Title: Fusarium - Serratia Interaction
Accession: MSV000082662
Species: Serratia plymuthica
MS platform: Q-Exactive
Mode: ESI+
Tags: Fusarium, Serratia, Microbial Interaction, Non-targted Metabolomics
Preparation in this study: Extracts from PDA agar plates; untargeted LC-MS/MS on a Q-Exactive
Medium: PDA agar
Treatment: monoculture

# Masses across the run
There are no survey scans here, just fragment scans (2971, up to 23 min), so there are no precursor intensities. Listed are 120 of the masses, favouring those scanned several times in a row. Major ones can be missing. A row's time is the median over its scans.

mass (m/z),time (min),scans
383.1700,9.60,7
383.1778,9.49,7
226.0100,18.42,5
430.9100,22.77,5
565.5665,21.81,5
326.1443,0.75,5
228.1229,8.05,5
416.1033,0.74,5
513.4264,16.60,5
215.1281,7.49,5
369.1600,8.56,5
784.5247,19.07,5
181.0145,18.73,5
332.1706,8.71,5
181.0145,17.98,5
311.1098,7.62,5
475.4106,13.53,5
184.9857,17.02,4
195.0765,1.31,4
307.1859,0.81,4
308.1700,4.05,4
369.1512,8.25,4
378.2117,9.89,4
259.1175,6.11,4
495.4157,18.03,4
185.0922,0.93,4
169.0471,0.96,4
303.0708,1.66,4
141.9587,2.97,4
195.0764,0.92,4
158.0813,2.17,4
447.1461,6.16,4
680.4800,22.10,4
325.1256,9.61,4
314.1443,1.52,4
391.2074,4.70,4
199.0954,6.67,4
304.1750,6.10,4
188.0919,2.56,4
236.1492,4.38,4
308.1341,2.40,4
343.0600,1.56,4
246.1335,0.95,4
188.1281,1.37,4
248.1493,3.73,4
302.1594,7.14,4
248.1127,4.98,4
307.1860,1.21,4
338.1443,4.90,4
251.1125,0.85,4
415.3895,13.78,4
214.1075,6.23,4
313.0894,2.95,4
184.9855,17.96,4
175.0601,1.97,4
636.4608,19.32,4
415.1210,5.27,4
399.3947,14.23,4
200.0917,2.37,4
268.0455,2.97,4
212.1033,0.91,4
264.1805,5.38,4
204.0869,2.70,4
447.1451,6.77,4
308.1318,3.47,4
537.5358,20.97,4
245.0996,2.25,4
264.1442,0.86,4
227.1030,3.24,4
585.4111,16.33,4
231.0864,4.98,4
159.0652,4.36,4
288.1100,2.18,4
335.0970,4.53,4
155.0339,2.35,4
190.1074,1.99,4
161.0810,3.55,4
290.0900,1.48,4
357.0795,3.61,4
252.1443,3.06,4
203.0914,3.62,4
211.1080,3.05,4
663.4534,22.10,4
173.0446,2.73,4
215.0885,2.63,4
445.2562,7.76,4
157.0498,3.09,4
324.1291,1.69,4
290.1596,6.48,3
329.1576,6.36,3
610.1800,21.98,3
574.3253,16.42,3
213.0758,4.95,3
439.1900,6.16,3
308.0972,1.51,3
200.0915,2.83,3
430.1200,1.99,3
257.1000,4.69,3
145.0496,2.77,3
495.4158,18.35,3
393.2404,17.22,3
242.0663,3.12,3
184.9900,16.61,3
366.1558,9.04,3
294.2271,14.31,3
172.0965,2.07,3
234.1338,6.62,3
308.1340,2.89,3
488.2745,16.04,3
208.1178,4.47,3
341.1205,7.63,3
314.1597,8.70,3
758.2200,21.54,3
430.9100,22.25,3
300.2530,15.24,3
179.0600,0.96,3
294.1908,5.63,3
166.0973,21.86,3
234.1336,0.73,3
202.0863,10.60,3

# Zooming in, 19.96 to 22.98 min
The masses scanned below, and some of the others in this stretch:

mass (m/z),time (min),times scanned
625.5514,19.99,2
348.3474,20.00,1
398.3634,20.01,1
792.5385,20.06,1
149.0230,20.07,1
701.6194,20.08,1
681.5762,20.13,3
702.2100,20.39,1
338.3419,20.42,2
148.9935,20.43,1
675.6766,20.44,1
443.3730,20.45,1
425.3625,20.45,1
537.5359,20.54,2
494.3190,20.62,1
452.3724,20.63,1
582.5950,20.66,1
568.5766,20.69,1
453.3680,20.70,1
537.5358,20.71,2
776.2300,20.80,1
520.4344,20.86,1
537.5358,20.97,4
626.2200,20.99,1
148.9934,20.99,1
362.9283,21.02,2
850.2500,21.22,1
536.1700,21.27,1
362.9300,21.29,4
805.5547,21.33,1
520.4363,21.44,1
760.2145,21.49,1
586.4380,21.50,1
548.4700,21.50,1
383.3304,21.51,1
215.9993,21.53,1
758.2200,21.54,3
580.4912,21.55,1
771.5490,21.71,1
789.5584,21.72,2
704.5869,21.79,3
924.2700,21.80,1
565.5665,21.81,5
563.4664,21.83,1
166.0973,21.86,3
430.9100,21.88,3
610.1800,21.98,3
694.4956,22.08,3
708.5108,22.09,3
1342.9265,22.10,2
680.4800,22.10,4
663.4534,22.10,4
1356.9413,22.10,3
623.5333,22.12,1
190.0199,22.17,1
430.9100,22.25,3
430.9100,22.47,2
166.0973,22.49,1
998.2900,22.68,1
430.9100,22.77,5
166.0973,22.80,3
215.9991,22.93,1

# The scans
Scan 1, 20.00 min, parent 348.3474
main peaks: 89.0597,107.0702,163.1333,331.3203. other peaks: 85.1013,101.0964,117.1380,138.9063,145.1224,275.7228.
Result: [M+NH4]+ of C20H42O3; a weak lead is 1-[2-(2-butoxyethoxy)ethoxy]dodecane, CCCCCCCCCCCCOCCOCCOCCCC or something close to it. Likely class: Organooxygen compounds.
Candidates for C20H42O3 [M+NH4]+, with the chance of each: 1-[2-(2-butoxyethoxy)ethoxy]dodecane, CCCCCCCCCCCCOCCOCCOCCCC (0.44) | none of these (0.56)
Annotated peaks: 85.1013: C6H13+ | 101.0964: C6H13O+ | 107.0702: C4H11O3+ | 145.1224: C8H17O2+ | 163.1333: C8H19O3+ loss of C12H27N | 331.3203: C20H43O3+ loss of NH3

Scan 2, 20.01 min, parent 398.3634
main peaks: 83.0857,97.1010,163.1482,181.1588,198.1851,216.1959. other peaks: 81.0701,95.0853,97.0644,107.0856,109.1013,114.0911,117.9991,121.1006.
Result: C24H48NO3+; most likely C24H47NO3 as [M+H]+. No structure assigned. Likely class: Fatty Acyls.
Candidates for C24H47NO3 [M+H]+, with the chance of each: 12-(dodecanoylamino)dodecanoic acid, CCCCCCCCCCCC(=O)NCCCCCCCCCCCC(=O)O (0.13) | CCCCCCCCCCCC(=O)OC(CCCCCCCCC)CC(N)=O (in silico) (0.08) | none of these (0.79)
Annotated peaks: 81.0701: C6H9+ | 83.0857: C6H11+ | 95.0853: C7H11+ | 97.0644: C6H9O+ | 97.1010: C7H13+ | 107.0856: C8H11+ | 109.1013: C8H13+ | 114.0911: C6H12NO+ | 121.1006: C9H13+ | 163.1482: C12H19+ | 181.1588: C12H21O+ | 198.1851: C12H24NO+ | 216.1959: C12H26NO2+ loss of C12H22O

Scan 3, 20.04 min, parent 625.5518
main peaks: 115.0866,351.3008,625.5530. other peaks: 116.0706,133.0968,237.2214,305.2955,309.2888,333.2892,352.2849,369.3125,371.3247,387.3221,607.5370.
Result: [M+H]+ of C37H72N2O5; a weak lead is CCCCCCCCCCCCCCCC(=O)OC(CCCCCCCCCCCCC)CC(=O)NC(CCCN)C(=O)O or something close to it. Likely class: Carboxylic acids and derivatives.
Candidates for C37H72N2O5 [M+H]+, with the chance of each: CCCCCCCCCCCCCCCC(=O)OC(CCCCCCCCCCCCC)CC(=O)NC(CCCN)C(=O)O (0.42) | CCCCCCCCCCCCCCCC(=O)OC(CCCCCCCC)CCCCCCC(=O)NC(CCCN)C(=O)O (0.04) | none of these (0.54)
Annotated peaks: 115.0866: C5H11N2O+ | 116.0706: C5H10NO2+ | 333.2892: C21H37N2O+ | 351.3008: C21H39N2O2+ | 352.2849: C21H38NO3+ | 369.3125: C21H41N2O3+ | 387.3221: C21H43N2O4+ | 625.5530: C37H73N2O5+ (precursor)

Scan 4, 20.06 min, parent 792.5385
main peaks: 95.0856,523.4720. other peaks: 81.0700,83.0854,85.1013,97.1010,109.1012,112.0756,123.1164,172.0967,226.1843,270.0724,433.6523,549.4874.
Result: [M+H]+ of C41H78NO11P; a weak lead is CCCCCCCCCCCCCCCC(=O)OCC(COP(=O)(O)OCCNC(=O)CCC(=O)O)OC(=O)CCCCCCCCCCCCCCC or something close to it. Likely class: Glycerophospholipids.
Annotated peaks: 81.0700: C6H9+ | 83.0854: C6H11+ | 85.1013: C6H13+ | 95.0856: C7H11+ | 109.1012: C8H13+ | 123.1164: C9H15+ | 172.0967: C8H14NO3+ | 270.0724: C8H17NO7P+ | 523.4720: C33H63O4+ | 549.4874: C35H65O4+

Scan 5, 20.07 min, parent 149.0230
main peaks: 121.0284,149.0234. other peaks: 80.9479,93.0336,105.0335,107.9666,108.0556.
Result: Composition C8H5O3+; not identified further.
Annotated peaks: 93.0336: C6H5O+ loss of C2O2 | 105.0335: C7H5O+ loss of CO2 | 121.0284: C7H5O2+ loss of CO | 149.0234: C8H5O3+ (precursor)

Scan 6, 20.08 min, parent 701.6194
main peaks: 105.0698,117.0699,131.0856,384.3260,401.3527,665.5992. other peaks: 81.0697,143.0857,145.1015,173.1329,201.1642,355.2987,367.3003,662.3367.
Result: [M+H]+ of C44H80N2O4; a weak lead is CCCCCCC(O)CCCCCCCCCCC(=O)NCc1cccc(CNC(=O)CCCCCCCCCCC(O)CCCCCC)c1 or something close to it. Likely class: Fatty Acyls.
Annotated peaks: 105.0698: C8H9+ | 117.0699: C9H9+ | 131.0856: C10H11+ | 143.0857: C11H11+ | 145.1015: C11H13+ | 355.2987: C25H39O+ | 384.3260: C26H42NO+ | 401.3527: C26H45N2O+ | 665.5992: C44H77N2O2+ loss of 2 H2O

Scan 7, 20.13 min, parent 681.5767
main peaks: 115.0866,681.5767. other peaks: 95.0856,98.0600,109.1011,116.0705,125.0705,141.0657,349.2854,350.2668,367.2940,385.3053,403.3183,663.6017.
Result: [M+H]+ of C40H76N2O6; a weak lead is CCCCCCCCCCCCCC(CC(=O)NC(CCCN)C(=O)O)OC(=O)CC(O)CCCCCCCC1CC1CCCCCC or something close to it. Likely class: Carboxylic acids and derivatives.
Candidates for C40H76N2O6 [M+H]+, with the chance of each: CCCCCCCCCCCCCC(CC(=O)NC(CCCN)C(=O)O)OC(=O)CC(O)CCCCCCCC1CC1CCCCCC (0.41) | CCCCCCCCCCCCCC(CC(=O)NC(CCCN)C(=O)O)OC(=O)C(O)CCCCCCCCC1CC1CCCCCC (0.22) | none of these (0.37)
Annotated peaks: 95.0856: C7H11+ | 115.0866: C5H11N2O+ | 116.0705: C5H10NO2+ | 349.2854: C21H37N2O2+ | 367.2940: C21H39N2O3+ | 385.3053: C21H41N2O4+ | 681.5767: C40H77N2O6+ (precursor)

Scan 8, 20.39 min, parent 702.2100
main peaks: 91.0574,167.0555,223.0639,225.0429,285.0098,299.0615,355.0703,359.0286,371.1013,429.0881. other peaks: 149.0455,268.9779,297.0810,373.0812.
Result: Reads as siloxane background ion.

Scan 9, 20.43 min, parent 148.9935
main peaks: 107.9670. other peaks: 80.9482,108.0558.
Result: Composition C4H6ClN2S+; not identified further. Likely class: Azoles.
Annotated peaks: 107.9670: C2H3ClNS+ loss of C2H3N

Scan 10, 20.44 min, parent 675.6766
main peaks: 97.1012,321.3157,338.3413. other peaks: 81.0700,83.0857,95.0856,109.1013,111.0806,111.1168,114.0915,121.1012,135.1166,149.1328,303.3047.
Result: Composition C44H87N2O2+; not identified further. Likely class: Fatty Acyls.
Annotated peaks: 81.0700: C6H9+ | 83.0857: C6H11+ | 95.0856: C7H11+ | 97.1012: C7H13+ | 109.1013: C8H13+ | 111.0806: C7H11O+ | 111.1168: C8H15+ | 114.0915: C6H12NO+ | 121.1012: C9H13+ | 135.1166: C10H15+ | 149.1328: C11H17+ | 303.3047: C22H39+ | 321.3157: C22H41O+ | 338.3413: C22H44NO+

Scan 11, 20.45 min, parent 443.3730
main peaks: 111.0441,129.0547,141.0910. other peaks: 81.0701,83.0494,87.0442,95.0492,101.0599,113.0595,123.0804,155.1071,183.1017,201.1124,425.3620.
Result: C26H51O5+; most likely C26H50O5 as [M+H]+. No structure assigned. Likely class: Fatty Acyls.
Annotated peaks: 81.0701: C6H9+ | 83.0494: C5H7O+ | 87.0442: C4H7O2+ | 95.0492: C6H7O+ | 101.0599: C5H9O2+ | 111.0441: C6H7O2+ | 129.0547: C6H9O3+ | 141.0910: C8H13O2+ | 183.1017: C10H15O3+ | 201.1124: C10H17O4+ | 425.3620: C26H49O4+ loss of H2O

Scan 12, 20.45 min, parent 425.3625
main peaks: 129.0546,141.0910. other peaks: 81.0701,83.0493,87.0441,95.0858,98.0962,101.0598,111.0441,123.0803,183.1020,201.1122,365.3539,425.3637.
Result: Appears at about the same time as scan 11, and together they fit one molecule, C26H50O5, as [M+H]+ there and [M+H-H2O]+ here. So this ion is probably C26H49O4+.
Annotated peaks: 81.0701: C6H9+ | 83.0493: C5H7O+ | 101.0598: C5H9O2+ | 111.0441: C6H7O2+ | 129.0546: C6H9O3+ | 141.0910: C8H13O2+ | 183.1020: C10H15O3+ | 201.1122: C10H17O4+ | 425.3637: C26H49O4+ (precursor)

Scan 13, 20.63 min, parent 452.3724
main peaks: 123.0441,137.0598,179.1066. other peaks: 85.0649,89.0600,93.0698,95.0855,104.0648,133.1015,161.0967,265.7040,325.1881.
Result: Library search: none. No confident formula. Small ions: 133.1015 C10H13+, 93.0698 C7H9+, 85.0649 C5H9O+.

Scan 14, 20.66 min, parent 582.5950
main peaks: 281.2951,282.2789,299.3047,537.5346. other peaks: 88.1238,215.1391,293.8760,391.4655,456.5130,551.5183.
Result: [M+NH4]+ of C36H72N2O2; a weak lead is N-[2-(hexadecanoylamino)ethyl]octadecanamide, CCCCCCCCCCCCCCCCCC(=O)NCCNC(=O)CCCCCCCCCCCCCCC or something close to it.
Annotated peaks: 281.2951: C18H37N2+ | 282.2789: C18H36NO+ | 299.3047: C18H39N2O+ | 537.5346: C34H69N2O2+ loss of C2H7N

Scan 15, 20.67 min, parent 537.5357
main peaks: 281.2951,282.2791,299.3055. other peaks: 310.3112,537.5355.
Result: [M+H]+ of C34H68N2O2; a weak lead is N-[2-(hexadecanoylamino)ethyl]hexadecanamide, CCCCCCCCCCCCCCCC(=O)NCCNC(=O)CCCCCCCCCCCCCCC or something close to it. Likely class: Fatty Acyls.
Annotated peaks: 281.2951: C18H37N2+ | 282.2791: C18H36NO+ | 299.3055: C18H39N2O+ | 537.5355: C34H69N2O2+ (precursor)

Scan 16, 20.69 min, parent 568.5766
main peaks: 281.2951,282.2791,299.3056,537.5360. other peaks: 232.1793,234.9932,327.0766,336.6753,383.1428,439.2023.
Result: [M+NH4]+ of C35H70N2O2; a weak lead is N-[2-(hexadecanoylamino)ethyl]heptadecanamide, CCCCCCCCCCCCCCCCC(=O)NCCNC(=O)CCCCCCCCCCCCCCC or something close to it.
Annotated peaks: 281.2951: C18H37N2+ | 282.2791: C18H36NO+ | 299.3056: C18H39N2O+ | 537.5360: C34H69N2O2+ loss of CH5N

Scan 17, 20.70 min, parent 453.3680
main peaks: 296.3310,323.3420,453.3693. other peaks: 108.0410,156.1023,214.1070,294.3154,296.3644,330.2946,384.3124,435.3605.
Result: Ion formula probably C26H49N2O4+.
Annotated peaks: 294.3154: C20H40N+ loss of C6H9NO4 | 296.3310: C20H42N+ loss of C6H7NO4 | 323.3420: C21H43N2+ loss of C5H6O4 | 384.3124: C22H42NO4+ loss of C4H7N | 435.3605: C26H47N2O3+ loss of H2O | 453.3693: C26H49N2O4+ (precursor)

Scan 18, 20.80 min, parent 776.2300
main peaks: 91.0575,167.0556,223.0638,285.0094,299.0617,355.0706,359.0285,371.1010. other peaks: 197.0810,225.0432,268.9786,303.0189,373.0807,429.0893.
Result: Reads as siloxane background ion.

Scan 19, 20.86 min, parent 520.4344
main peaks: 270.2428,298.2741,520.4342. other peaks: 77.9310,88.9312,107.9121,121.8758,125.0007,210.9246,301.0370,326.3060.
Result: C30H59NNaO4+; most likely C30H59NO4 as [M+Na]+. No structure assigned. Likely class: Fatty Acyls. This ion alone may not settle the call.
Annotated peaks: 270.2428: C16H32NO2+ | 298.2741: C18H36NO2+ | 326.3060: C20H40NO2+ loss of C10H19NaO2 | 520.4342: C30H59NNaO4+ (precursor)

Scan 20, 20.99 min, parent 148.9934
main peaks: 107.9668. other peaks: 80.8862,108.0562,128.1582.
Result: Composition C4H6ClN2S+; not identified further. Likely class: Azoles.
Annotated peaks: 107.9668: C2H3ClNS+ loss of C2H3N

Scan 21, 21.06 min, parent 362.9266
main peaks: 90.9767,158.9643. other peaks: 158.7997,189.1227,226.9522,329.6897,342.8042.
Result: Reads as salt cluster ion.

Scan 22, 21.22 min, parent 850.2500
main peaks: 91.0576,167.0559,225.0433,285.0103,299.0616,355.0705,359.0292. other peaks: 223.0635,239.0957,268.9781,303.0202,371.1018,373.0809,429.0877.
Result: Reads as siloxane background ion.

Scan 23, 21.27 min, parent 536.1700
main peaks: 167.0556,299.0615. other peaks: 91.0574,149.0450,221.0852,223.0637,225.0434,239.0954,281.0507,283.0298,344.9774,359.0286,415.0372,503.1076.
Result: Reads as siloxane background ion.

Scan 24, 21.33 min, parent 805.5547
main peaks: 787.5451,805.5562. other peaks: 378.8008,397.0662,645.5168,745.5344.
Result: Tentatively the lipid PC 36:4 (C44H80NO8P, [M+Na]+). The selected precursor is its M+1 isotope peak.

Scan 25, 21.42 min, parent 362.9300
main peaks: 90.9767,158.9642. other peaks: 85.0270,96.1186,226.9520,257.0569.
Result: Reads as salt cluster ion.

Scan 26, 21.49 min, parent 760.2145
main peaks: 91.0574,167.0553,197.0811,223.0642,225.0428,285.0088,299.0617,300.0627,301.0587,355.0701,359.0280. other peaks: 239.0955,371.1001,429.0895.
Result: Reads as siloxane background ion.

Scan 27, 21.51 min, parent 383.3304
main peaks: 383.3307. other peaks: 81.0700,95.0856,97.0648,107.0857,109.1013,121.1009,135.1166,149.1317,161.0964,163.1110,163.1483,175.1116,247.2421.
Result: C27H43O+; most likely C27H42O as [M+H]+. No structure assigned. Likely class: Steroids and steroid derivatives.
Candidates for C27H42O [M+H]+, with the chance of each: 3,5-cholestadien-7-one, CC(C)CCCC(C)C1CCC2C3C(=O)C=C4C=CCCC4(C)C3CCC12C (0.20) | CC(C)CCCC(C)C1CCC2C3=CC=C4CC(=O)CCC4(C)C3CCC21C (0.18) | none of these (0.62)
Annotated peaks: 81.0700: C6H9+ | 95.0856: C7H11+ | 97.0648: C6H9O+ | 107.0857: C8H11+ | 109.1013: C8H13+ | 121.1009: C9H13+ | 135.1166: C10H15+ | 149.1317: C11H17+ | 161.0964: C11H13O+ | 163.1110: C11H15O+ | 163.1483: C12H19+ | 175.1116: C12H15O+ | 247.2421: C18H31+ loss of C9H12O | 383.3307: C27H43O+ (precursor)

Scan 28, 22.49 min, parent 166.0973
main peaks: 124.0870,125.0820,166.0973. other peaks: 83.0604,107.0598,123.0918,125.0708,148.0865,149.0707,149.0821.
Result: C8H12N3O+; most likely C8H11N3O as [M+H]+. No structure assigned.
Candidates for C8H11N3O [M+H]+, with the chance of each: N-(2,5-dimethylpyrimidin-4-yl)acetamide, CC(=O)Nc1nc(C)ncc1C (in silico) (0.09) | CC(=O)Nc1cnc(C)nc1C (in silico) (0.04) | CC(=O)Nc1nc(C)cnc1C (in silico) (0.04) | none of these (0.83)
Annotated peaks: 124.0870: C6H10N3+ loss of C2H2O | 125.0708: C6H9N2O+ loss of C2H3N | 166.0973: C8H12N3O+ (precursor)

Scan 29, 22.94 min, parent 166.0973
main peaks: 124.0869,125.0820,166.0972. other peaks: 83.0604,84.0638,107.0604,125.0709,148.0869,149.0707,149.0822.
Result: C8H12N3O+; most likely C8H11N3O as [M+H]+. No structure assigned.
Candidates for C8H11N3O [M+H]+, with the chance of each: N-(2,5-dimethylpyrimidin-4-yl)acetamide, CC(=O)Nc1nc(C)ncc1C (in silico) (0.09) | CC(=O)Nc1cnc(C)nc1C (in silico) (0.04) | CC(=O)Nc1nc(C)cnc1C (in silico) (0.04) | none of these (0.83)
Annotated peaks: 124.0869: C6H10N3+ loss of C2H2O | 125.0709: C6H9N2O+ loss of C2H3N | 148.0869: C8H10N3+ loss of H2O | 166.0972: C8H12N3O+ (precursor)

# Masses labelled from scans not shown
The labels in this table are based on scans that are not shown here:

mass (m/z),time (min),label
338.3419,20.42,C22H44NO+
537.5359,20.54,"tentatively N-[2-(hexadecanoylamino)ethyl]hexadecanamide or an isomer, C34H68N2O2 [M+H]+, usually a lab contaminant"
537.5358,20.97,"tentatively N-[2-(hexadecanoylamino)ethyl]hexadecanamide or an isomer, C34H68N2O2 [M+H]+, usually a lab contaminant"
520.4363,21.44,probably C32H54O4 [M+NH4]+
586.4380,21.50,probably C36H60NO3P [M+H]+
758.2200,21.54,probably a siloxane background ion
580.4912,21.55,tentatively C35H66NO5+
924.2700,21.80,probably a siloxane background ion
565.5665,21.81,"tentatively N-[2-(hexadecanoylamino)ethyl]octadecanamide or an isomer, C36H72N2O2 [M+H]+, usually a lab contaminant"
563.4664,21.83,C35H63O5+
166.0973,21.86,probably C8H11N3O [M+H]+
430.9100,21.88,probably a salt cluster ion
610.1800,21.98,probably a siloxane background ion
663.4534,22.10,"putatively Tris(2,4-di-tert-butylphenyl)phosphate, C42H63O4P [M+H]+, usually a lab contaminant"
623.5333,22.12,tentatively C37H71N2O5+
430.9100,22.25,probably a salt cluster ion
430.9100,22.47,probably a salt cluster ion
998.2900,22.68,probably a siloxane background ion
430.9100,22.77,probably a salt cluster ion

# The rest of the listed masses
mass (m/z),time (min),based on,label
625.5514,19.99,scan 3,"tentatively CCCCCCCCCCCCCCCC(=O)OC(CCCCCCCCCCCCC)CC(=O)NC(CCCN)C(=O)O or an isomer, C37H72N2O5 [M+H]+"
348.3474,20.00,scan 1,"tentatively 1-[2-(2-butoxyethoxy)ethoxy]dodecane or an isomer, C20H42O3 [M+NH4]+, usually a lab contaminant"
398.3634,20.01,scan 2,probably C24H47NO3 [M+H]+
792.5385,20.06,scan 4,"tentatively CCCCCCCCCCCCCCCC(=O)OCC(COP(=O)(O)OCCNC(=O)CCC(=O)O)OC(=O)CCCCCCCCCCCCCCC or an isomer, C41H78NO11P [M+H]+"
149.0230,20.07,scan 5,C8H5O3+
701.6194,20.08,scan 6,"tentatively CCCCCCC(O)CCCCCCCCCCC(=O)NCc1cccc(CNC(=O)CCCCCCCCCCC(O)CCCCCC)c1 or an isomer, C44H80N2O4 [M+H]+, usually a lab contaminant"
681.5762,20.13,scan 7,"tentatively CCCCCCCCCCCCCC(CC(=O)NC(CCCN)C(=O)O)OC(=O)CC(O)CCCCCCCC1CC1CCCCCC or an isomer, C40H76N2O6 [M+H]+"
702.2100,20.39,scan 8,probably a siloxane background ion
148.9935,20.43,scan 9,C4H6ClN2S+
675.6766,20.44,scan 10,C44H87N2O2+
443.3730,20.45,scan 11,probably C26H50O5 [M+H]+
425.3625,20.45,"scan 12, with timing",probably [M+H-H2O]+ of the molecule that gives 443.3730 (C26H50O5)
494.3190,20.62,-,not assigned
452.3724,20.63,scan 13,not assigned
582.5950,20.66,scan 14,"tentatively N-[2-(hexadecanoylamino)ethyl]octadecanamide or an isomer, C36H72N2O2 [M+NH4]+, usually a lab contaminant"
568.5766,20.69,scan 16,"tentatively N-[2-(hexadecanoylamino)ethyl]heptadecanamide or an isomer, C35H70N2O2 [M+NH4]+, usually a lab contaminant"
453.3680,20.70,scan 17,tentatively C26H49N2O4+
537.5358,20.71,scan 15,"tentatively N-[2-(hexadecanoylamino)ethyl]hexadecanamide or an isomer, C34H68N2O2 [M+H]+, usually a lab contaminant"
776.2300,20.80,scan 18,probably a siloxane background ion
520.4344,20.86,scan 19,probably C30H59NO4 [M+Na]+
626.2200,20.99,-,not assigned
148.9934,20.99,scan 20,C4H6ClN2S+
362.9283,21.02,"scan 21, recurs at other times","probably a salt cluster ion (perhaps background, or a peak's tail)"
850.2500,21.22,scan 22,probably a siloxane background ion
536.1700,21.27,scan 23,probably a siloxane background ion
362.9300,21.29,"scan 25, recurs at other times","probably a salt cluster ion (perhaps background, or a peak's tail)"
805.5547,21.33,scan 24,perhaps an isotope peak of C44H80NNaO8P+
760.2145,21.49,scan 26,probably a siloxane background ion
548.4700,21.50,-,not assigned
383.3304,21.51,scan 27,probably C27H42O [M+H]+
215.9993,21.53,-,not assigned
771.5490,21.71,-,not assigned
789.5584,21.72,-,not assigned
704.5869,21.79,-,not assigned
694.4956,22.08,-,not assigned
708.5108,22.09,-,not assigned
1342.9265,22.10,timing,"probably [2M+NH4]+ of the molecule that gives 663.4534 (putatively Tris(2,4-di-tert-butylphenyl)phosphate), usually a lab contaminant"
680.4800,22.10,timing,"probably [M+NH4]+ of the molecule that gives 663.4534 (putatively Tris(2,4-di-tert-butylphenyl)phosphate), usually a lab contaminant"
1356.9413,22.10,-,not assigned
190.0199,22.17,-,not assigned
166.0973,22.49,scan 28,probably C8H11N3O [M+H]+
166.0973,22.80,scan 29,probably C8H11N3O [M+H]+
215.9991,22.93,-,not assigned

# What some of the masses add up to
- At 20.45 min, 2 masses probably come from one molecule, C26H50O5: 443.3730 [M+H]+ and 425.3625 [M+H-H2O]+.
- At 22.10 min, 3 masses probably come from one molecule, putatively Tris(2,4-di-tert-butylphenyl)phosphate (C42H63O4P), usually a lab contaminant: 663.4534 [M+H]+, 680.4800 [M+NH4]+ and 1342.9265 [2M+NH4]+.